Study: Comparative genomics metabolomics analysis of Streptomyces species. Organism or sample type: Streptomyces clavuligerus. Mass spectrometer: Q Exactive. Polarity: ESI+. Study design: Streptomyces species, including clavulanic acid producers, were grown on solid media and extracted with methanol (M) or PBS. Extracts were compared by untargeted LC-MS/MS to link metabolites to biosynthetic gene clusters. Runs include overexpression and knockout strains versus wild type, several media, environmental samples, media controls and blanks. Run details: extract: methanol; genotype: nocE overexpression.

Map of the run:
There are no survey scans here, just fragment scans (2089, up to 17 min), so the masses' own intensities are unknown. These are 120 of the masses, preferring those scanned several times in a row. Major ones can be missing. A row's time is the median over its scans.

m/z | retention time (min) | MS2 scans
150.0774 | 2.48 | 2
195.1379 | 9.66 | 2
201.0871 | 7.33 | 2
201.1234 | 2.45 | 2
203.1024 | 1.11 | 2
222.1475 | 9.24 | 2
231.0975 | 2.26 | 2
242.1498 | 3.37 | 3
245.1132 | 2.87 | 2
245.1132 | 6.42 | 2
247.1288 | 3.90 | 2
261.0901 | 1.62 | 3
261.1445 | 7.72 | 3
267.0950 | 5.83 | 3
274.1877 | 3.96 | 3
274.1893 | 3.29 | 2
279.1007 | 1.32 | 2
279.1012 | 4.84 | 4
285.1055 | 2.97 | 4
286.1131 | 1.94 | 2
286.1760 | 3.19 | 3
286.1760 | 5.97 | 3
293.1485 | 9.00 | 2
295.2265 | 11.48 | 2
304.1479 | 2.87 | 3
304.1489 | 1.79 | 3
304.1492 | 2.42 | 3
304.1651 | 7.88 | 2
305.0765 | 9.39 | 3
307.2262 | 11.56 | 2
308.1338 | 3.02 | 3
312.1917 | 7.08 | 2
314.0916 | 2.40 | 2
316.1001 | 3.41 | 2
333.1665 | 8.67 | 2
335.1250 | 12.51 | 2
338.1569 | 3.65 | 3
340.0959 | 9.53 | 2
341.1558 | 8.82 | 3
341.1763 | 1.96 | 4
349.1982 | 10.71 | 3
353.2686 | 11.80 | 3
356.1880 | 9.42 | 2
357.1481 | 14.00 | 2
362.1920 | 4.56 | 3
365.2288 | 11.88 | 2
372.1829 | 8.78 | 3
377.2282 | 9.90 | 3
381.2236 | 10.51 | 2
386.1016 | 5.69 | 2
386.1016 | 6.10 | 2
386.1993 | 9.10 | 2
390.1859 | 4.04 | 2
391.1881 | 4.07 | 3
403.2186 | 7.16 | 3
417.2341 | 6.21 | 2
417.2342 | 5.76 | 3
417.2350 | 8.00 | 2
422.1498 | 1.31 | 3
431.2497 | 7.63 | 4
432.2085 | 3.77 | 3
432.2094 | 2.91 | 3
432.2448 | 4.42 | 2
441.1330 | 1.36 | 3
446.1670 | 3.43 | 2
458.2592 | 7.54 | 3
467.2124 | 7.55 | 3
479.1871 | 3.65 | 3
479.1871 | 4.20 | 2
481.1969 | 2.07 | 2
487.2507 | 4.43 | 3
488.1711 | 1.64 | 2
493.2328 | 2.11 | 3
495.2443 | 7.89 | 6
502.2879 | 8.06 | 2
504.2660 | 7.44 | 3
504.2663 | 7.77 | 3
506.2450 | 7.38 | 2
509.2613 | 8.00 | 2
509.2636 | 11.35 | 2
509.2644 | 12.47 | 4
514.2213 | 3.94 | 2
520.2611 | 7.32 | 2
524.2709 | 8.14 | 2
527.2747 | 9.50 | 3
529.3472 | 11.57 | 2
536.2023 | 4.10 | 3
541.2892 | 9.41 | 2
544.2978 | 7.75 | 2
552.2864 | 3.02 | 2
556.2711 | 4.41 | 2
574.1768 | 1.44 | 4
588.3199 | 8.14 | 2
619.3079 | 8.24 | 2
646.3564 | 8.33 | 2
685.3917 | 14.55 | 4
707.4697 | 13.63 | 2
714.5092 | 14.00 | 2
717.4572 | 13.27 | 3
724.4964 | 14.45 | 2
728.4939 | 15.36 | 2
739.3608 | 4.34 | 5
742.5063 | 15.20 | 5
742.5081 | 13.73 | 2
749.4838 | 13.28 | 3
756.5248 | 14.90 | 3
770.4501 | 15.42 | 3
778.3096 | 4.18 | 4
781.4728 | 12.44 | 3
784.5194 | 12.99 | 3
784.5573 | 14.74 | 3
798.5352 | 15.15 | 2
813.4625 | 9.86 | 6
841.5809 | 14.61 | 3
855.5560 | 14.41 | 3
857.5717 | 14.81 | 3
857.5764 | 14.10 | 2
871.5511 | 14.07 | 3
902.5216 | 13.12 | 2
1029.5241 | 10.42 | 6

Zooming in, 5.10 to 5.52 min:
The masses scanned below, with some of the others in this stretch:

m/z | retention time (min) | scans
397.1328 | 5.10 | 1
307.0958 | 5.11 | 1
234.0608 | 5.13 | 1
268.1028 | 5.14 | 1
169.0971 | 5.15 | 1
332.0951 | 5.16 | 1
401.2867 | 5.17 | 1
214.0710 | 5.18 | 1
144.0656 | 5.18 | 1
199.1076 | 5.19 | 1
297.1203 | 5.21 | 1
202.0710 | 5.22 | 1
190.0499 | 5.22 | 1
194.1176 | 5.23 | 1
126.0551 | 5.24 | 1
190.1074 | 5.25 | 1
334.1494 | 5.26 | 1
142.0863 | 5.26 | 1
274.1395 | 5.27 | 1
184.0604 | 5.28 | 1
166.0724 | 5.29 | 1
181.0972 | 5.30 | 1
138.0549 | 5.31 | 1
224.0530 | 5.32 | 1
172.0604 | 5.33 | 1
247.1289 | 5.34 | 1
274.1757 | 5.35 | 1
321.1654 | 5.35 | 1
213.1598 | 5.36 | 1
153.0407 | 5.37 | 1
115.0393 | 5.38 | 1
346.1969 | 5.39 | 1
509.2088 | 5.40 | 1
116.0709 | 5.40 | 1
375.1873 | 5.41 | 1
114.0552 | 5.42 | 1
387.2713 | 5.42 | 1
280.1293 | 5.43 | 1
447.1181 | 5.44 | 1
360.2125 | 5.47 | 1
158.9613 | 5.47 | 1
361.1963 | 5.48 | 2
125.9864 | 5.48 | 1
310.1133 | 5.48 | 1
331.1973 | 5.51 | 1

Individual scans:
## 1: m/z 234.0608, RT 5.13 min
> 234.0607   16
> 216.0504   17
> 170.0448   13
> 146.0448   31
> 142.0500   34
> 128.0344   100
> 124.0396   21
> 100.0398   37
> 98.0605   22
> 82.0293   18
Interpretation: Ion C8H12NO7+, likely [M+H]+ of C8H11NO7; structure open. Likely class: Carboxylic acids and derivatives.

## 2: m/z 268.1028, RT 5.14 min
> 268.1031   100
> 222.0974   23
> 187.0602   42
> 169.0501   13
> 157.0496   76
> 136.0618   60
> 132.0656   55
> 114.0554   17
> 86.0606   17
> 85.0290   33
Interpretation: Neutral losses: CH2O2 to 222.0974, C5H8O4 to 136.0618. Tentative composition C9H18NO8+. The call may need more than this one scan.

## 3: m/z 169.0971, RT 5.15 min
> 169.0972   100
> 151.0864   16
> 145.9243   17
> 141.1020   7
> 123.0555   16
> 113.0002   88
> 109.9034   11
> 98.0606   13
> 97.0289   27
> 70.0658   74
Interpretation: Neutral losses: H2O to 151.0864, C2H6O to 123.0555. Ion C8H13N2O2+, likely [M+H]+ of C8H12N2O2; structure open.
Structure candidates for C8H12N2O2 [M+H]+, most likely first:
  Cyclo(-Ala-Pro), CC1N=C(O)C2CCCN2C1=O (38%)
  4-oxo-4-[(2S)-pyrrolidin-2-yl]but-2-enamide, NC(=O)C=CC(=O)C1CCCN1 (4%)
  something else (58%)

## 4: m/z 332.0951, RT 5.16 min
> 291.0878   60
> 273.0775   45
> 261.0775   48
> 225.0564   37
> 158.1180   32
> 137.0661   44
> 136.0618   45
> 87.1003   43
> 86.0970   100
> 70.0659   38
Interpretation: The ion is C11H19NNaO9+. This scan alone may not settle the call.

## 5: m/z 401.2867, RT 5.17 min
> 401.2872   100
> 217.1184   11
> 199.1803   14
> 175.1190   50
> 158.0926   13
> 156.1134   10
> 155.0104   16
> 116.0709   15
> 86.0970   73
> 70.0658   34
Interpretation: [M+H]+ of C18H36N6O4; a weak lead is Ile-Arg-Leu, CCC(C)C(N)C(=O)NC(CCCN=C(N)N)C(=O)NC(CC(C)C)C(=O)O or something close to it.

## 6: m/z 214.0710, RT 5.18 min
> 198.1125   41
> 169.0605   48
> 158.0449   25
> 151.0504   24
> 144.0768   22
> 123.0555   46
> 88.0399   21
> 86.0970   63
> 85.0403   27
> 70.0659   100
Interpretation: Tentative composition C9H12NO5+.

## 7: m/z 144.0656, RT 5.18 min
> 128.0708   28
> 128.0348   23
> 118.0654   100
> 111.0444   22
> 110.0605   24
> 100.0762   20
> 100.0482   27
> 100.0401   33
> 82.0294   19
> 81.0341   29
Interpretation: Neutral losses: CO2 to 100.0762. The ion is C6H10NO3+.

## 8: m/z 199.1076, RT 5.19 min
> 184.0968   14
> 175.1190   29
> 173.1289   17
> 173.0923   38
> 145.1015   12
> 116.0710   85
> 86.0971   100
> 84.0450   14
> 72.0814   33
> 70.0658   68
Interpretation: The ion is C9H15N2O3+.

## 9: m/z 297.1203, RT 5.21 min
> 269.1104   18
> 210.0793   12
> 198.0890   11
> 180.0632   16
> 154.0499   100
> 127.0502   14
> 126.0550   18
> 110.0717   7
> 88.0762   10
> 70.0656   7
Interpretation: Fragments with one fitting formula: 154.0499 C7H8NO3+, 127.0502 C5H7N2O2+, 126.0550 C6H8NO2+, 88.0762 C4H10NO+, 70.0656 C4H8N+.

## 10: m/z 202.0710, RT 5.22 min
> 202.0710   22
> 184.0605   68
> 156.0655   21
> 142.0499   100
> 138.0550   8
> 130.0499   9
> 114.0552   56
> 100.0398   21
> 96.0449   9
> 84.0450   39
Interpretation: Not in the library, but it fragments like N-acetyl-dl-glutamic acid (CC(=O)NC(CCC(=O)O)C(=O)O) offset by +12.0000 = +C. Ion C8H12NO5+, neutral C8H11NO5. The scaffold is a hypothesis.

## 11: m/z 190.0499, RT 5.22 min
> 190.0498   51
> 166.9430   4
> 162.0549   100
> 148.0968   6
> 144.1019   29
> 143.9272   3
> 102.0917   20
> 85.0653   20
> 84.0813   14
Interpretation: Neutral losses: CO to 162.0549. Ion C10H8NO3+, likely [M+H]+ of C10H7NO3; structure open. This scan alone may not settle the call.
Structure candidates for C10H7NO3 [M+H]+, most likely first:
  Kynurenic acid, O=C(O)c1cc(=O)c2ccccc2[nH]1 (35%)
  (8-hydroxyquinolin-2-yl) formate, O=COc1ccc2cccc(O)c2n1 (15%)
  8-hydroxy-2-quinolinecarboxylic acid, O=C(O)c1ccc2cccc(O)c2n1 (4%)
  something else (46%)

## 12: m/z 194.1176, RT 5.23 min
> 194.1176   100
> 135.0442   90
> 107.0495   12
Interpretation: The ion is C11H16NO2+.

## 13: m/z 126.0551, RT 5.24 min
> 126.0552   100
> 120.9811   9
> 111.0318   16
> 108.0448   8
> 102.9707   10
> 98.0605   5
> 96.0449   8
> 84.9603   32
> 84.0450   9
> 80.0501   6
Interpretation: Neutral losses: H2O to 108.0448, CH2O to 96.0449, C2H2O to 84.0450, CH2O2 to 80.0501. The ion is C6H8NO2+.
Structure candidates for C6H7NO2 [M+H]+, most likely first:
  4-Aminocatechol, Nc1ccc(O)c(O)c1 (7%)
  aminohydroquinone, Nc1cc(O)ccc1O (5%)
  something else (88%)

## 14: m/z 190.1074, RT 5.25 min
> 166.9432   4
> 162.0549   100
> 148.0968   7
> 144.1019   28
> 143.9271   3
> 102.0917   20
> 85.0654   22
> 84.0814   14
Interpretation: Neutral losses: CH2O2 to 144.1019. The ion is C8H16NO4+.

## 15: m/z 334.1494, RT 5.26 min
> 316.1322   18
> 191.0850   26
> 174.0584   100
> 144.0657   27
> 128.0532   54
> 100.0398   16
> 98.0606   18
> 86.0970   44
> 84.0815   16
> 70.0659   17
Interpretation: Fragments with one fitting formula: 144.0657 C6H10NO3+, 98.0606 C5H8NO+, 86.0970 C5H12N+, 84.0815 C5H10N+, 70.0659 C4H8N+. Possible markers: 86.0970 (leucine or isoleucine immonium), 84.0815 (lysine or pipecolate immonium), 70.0659 (proline immonium). Formula candidates: C15H28NO3S2+ 0.08.

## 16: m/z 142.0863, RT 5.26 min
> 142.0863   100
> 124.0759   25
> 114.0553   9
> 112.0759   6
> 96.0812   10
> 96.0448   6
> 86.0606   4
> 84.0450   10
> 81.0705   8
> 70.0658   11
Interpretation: The ion is C7H12NO2+.

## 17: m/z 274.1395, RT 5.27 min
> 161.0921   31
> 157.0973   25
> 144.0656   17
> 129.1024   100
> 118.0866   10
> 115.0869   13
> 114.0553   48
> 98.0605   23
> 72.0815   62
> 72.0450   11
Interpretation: Ion C11H20N3O5+, likely [M+H]+ of C11H19N3O5; structure open.

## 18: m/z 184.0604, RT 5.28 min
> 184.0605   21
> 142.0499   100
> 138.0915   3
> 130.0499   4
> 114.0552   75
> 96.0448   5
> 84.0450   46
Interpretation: The ion is C8H10NO4+.

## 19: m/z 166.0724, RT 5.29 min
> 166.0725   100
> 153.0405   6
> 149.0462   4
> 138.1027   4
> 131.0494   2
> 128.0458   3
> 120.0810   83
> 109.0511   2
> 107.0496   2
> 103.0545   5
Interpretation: Tentative composition C6H8N5O+.

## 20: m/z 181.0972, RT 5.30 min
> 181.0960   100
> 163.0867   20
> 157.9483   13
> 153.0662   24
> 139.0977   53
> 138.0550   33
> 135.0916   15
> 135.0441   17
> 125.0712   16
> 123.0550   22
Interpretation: Neutral losses: H2O to 163.0867, C2H4 to 153.0662, CH2O2 to 135.0916. Fragments with one fitting formula: 153.0662 C7H9N2O2+, 139.0977 C6H11N4+, 138.0550 C7H8NO2+, 135.0916 C8H11N2+, 125.0712 C6H9N2O+.

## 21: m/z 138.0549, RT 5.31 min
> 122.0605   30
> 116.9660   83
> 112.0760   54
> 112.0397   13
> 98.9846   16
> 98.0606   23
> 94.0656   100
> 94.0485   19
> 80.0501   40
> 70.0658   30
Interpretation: The ion is C7H8NO2+.

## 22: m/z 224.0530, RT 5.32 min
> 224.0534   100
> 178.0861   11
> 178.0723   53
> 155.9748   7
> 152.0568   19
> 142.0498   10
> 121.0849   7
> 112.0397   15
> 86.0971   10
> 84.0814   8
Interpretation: The ion is C8H11NNaO5+. Another ion of the same compound would help confirm this.

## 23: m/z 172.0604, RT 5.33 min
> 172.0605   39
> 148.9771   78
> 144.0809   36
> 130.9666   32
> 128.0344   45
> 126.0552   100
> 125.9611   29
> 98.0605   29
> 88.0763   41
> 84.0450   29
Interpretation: The ion is C7H10NO4+.

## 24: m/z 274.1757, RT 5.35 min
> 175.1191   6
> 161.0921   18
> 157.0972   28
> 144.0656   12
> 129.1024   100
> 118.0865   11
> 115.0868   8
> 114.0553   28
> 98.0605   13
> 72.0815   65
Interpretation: Ion C12H24N3O4+, likely [M+H]+ of C12H23N3O4; structure open. This scan alone may not settle the call.
Structure candidates for C12H23N3O4 [M+H]+, most likely first:
  Gly-Val-Val, CC(C)C(NC(=O)C(NC(=O)CN)C(C)C)C(=O)O (33%)
  Val-Gly-Val, CC(C)C(N)C(=O)NCC(=O)NC(C(=O)O)C(C)C (3%)
  something else (64%)

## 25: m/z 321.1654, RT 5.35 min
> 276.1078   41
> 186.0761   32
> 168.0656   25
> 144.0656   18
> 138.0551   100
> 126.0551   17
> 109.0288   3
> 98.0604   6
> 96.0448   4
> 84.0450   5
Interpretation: The ion is C13H25N2O7+. Likely class: Organooxygen compounds.

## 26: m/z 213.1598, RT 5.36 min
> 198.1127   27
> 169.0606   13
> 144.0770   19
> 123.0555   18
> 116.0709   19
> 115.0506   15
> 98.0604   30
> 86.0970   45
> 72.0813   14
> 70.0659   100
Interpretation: The ion is C11H21N2O2+.

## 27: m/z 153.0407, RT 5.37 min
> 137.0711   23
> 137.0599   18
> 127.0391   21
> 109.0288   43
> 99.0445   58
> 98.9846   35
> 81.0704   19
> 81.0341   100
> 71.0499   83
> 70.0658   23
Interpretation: The ion is C5H5N4O2+. This scan alone may not settle the call. Much of the strong signal is not assigned to this ion.

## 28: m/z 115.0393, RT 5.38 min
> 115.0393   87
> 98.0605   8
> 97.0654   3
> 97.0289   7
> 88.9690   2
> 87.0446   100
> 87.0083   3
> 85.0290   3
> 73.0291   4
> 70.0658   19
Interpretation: Neutral losses: CO to 87.0446. Fragments with one fitting formula: 97.0289 C5H5O2+, 87.0446 C4H7O2+.

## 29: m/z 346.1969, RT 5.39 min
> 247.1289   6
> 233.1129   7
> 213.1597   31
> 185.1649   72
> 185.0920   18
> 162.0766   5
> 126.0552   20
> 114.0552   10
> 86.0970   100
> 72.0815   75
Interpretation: Ion C15H28N3O6+, likely [M+H]+ of C15H27N3O6; structure open. Likely class: Polypeptides.

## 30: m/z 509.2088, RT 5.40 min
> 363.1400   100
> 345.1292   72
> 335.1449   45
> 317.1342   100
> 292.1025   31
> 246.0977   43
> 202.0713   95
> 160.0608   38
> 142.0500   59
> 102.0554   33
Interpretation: Ion C19H33N4O12+, likely [M+H]+ of C19H32N4O12; structure open.

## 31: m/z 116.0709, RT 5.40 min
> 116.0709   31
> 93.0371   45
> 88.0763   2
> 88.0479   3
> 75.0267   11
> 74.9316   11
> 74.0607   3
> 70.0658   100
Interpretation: Ion C5H10NO2+, likely [M+H]+ of C5H9NO2; structure open. Likely class: Carboxylic acids and derivatives.
Structure candidates for C5H9NO2 [M+H]+, most likely first:
  Proline, O=C(O)C1CCCN1 (36%)
  2-(prop-1-enylamino)acetic acid, CC=CNCC(=O)O (11%)
  2-iminopentanoic acid, CCCC(=N)C(=O)O (3%)
  something else (50%)

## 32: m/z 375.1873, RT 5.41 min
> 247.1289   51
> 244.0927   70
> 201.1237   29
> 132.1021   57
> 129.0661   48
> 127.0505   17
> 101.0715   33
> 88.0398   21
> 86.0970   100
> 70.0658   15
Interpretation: Ion C15H27N4O7+, likely [M+H]+ of C15H26N4O7; structure open.

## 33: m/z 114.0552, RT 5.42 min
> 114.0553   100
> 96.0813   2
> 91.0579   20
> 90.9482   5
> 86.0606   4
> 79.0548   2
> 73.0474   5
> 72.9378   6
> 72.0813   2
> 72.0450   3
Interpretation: Neutral losses: CO to 86.0606, C2H2O to 72.0450. The ion is C5H8NO2+. Possibly formed in the source.

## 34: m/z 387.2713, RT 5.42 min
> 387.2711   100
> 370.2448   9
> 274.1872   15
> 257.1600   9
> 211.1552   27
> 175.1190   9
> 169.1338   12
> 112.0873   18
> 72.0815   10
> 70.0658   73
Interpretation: Neutral losses: NH3 to 370.2448. [M+H]+ of C17H34N6O4; a weak lead is Arg-Val-Ile, CCC(C)C(NC(=O)C(NC(=O)C(N)CCCN=C(N)N)C(C)C)C(=O)O or something close to it.
Structure candidates for C17H34N6O4 [M+H]+, most likely first:
  Arg-Val-Ile, CCC(C)C(NC(=O)C(NC(=O)C(N)CCCN=C(N)N)C(C)C)C(=O)O (17%)
  Arg-Val-Leu, CC(C)CC(NC(=O)C(NC(=O)C(N)CCCN=C(N)N)C(C)C)C(=O)O (5%)
  something else (78%)

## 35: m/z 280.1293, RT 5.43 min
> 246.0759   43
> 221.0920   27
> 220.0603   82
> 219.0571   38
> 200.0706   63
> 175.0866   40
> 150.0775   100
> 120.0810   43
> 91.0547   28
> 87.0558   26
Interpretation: [M+H]+ of C13H17N3O4; probably asparaginyl-phenylalanine, NC(=O)CC(N)C(=O)NC(Cc1ccccc1)C(=O)O or a near isomer. Likely class: Carboxylic acids and derivatives.

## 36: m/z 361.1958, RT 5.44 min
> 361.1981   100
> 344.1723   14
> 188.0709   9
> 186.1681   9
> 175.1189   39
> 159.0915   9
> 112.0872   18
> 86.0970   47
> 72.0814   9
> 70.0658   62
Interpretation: Fragments with one fitting formula: 159.0915 C10H11N2+, 112.0872 C5H10N3+, 86.0970 C5H12N+, 72.0814 C4H10N+, 70.0658 C4H8N+. Possible markers: 159.0915 (tryptophan immonium), 86.0970 (leucine or isoleucine immonium), 70.0658 (proline immonium).

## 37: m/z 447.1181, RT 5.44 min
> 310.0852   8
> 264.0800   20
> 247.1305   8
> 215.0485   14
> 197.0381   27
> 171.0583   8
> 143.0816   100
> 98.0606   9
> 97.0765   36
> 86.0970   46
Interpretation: [M+H]+ of C16H22N4O9S; best candidate, uncertain: Cephamycin C, COC1(NC(=O)CCCC(N)C(=O)O)C(=O)N2C(C(=O)O)=C(COC(N)=O)CSC21.
Structure candidates for C16H22N4O9S [M+H]+, most likely first:
  Cephamycin C, COC1(NC(=O)CCCC(N)C(=O)O)C(=O)N2C(C(=O)O)=C(COC(N)=O)CSC21 (68%)
  something else (32%)

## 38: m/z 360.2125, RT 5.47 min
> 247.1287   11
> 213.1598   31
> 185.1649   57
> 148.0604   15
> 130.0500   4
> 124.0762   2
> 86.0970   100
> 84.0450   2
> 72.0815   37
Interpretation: [M+H]+ of C16H29N3O6; a weak lead is Ile-Val-Glu, CCC(C)C(N)C(=O)NC(C(=O)NC(CCC(=O)O)C(=O)O)C(C)C or something close to it.
Structure candidates for C16H29N3O6 [M+H]+, most likely first:
  Ile-Val-Glu, CCC(C)C(N)C(=O)NC(C(=O)NC(CCC(=O)O)C(=O)O)C(C)C (31%)
  Leu-Val-Glu, CC(C)CC(N)C(=O)NC(C(=O)NC(CCC(=O)O)C(=O)O)C(C)C (6%)
  Val-Ile-Glu, CCC(C)C(NC(=O)C(N)C(C)C)C(=O)NC(CCC(=O)O)C(=O)O (4%)
  something else (59%)

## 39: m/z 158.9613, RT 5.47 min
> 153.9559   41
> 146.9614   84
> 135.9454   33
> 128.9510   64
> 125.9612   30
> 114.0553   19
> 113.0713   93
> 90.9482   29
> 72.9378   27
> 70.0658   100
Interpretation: Likely salt cluster ion. This scan alone may not settle the call.

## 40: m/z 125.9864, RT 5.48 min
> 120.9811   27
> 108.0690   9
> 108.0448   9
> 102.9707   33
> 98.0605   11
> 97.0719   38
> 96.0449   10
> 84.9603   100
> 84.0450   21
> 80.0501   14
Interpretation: Likely inorganic or metal-containing ion. This scan alone may not settle the call.

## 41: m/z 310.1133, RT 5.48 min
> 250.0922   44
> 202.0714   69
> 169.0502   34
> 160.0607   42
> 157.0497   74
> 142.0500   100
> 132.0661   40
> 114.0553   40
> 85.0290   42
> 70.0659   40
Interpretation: Neutral losses: C2H4O2 to 250.0922. Ion C11H20NO9+, likely [M+H]+ of C11H19NO9; structure open.

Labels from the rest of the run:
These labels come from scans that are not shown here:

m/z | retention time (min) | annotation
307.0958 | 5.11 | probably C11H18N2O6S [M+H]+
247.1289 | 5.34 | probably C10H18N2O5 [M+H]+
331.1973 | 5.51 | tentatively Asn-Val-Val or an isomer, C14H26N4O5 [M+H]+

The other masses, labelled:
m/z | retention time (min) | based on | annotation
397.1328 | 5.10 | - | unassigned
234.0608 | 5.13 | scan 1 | probably C8H11NO7 [M+H]+
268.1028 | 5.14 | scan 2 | tentatively C9H18NO8+
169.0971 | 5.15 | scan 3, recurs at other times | probably C8H12N2O2 [M+H]+ (perhaps background, or a peak's tail)
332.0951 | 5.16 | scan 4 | probably C11H19NNaO9+
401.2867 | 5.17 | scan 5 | tentatively Ile-Arg-Leu or an isomer, C18H36N6O4 [M+H]+
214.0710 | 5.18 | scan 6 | tentatively C9H12NO5+
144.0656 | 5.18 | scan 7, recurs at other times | probably C6H10NO3+ (perhaps background, or a peak's tail)
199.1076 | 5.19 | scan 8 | C9H15N2O3+
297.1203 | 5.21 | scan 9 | unassigned
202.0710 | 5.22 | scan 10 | C8H12NO5+
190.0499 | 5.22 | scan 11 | probably C10H7NO3 [M+H]+
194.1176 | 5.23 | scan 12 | C11H16NO2+
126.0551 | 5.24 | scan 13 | C6H8NO2+
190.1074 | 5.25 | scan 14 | probably C8H16NO4+
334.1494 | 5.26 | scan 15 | unassigned
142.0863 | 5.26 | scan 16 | C7H12NO2+
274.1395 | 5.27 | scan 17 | probably C11H19N3O5 [M+H]+
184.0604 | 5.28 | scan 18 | C8H10NO4+
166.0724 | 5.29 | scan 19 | tentatively C6H8N5O+
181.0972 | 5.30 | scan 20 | unassigned
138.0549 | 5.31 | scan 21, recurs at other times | C7H8NO2+ (perhaps background, or a peak's tail)
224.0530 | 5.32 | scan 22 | probably C8H11NNaO5+
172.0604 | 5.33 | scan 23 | C7H10NO4+
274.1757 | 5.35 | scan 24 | probably C12H23N3O4 [M+H]+
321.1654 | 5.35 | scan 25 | C13H25N2O7+
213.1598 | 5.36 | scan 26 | C11H21N2O2+
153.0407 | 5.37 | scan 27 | probably C5H5N4O2+ (the spectrum may be mixed)
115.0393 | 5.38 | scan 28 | unassigned
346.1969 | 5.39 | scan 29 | probably C15H27N3O6 [M+H]+
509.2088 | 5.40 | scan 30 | probably C19H32N4O12 [M+H]+
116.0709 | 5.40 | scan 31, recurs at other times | probably C5H9NO2 [M+H]+ (perhaps background, or a peak's tail)
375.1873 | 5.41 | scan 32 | probably C15H26N4O7 [M+H]+
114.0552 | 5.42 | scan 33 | probably C5H8NO2+
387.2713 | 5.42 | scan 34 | tentatively Arg-Val-Ile or an isomer, C17H34N6O4 [M+H]+
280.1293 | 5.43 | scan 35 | likely asparaginyl-phenylalanine or an isomer, C13H17N3O4 [M+H]+
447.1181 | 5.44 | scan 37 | tentatively Cephamycin C, C16H22N4O9S [M+H]+
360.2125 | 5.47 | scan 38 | tentatively Ile-Val-Glu or an isomer, C16H29N3O6 [M+H]+
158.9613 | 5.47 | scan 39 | probably a salt cluster ion
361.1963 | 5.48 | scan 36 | unassigned
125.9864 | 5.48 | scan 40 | probably an inorganic or metal-containing ion
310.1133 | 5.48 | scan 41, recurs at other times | probably C11H19NO9 [M+H]+ (perhaps background, or a peak's tail)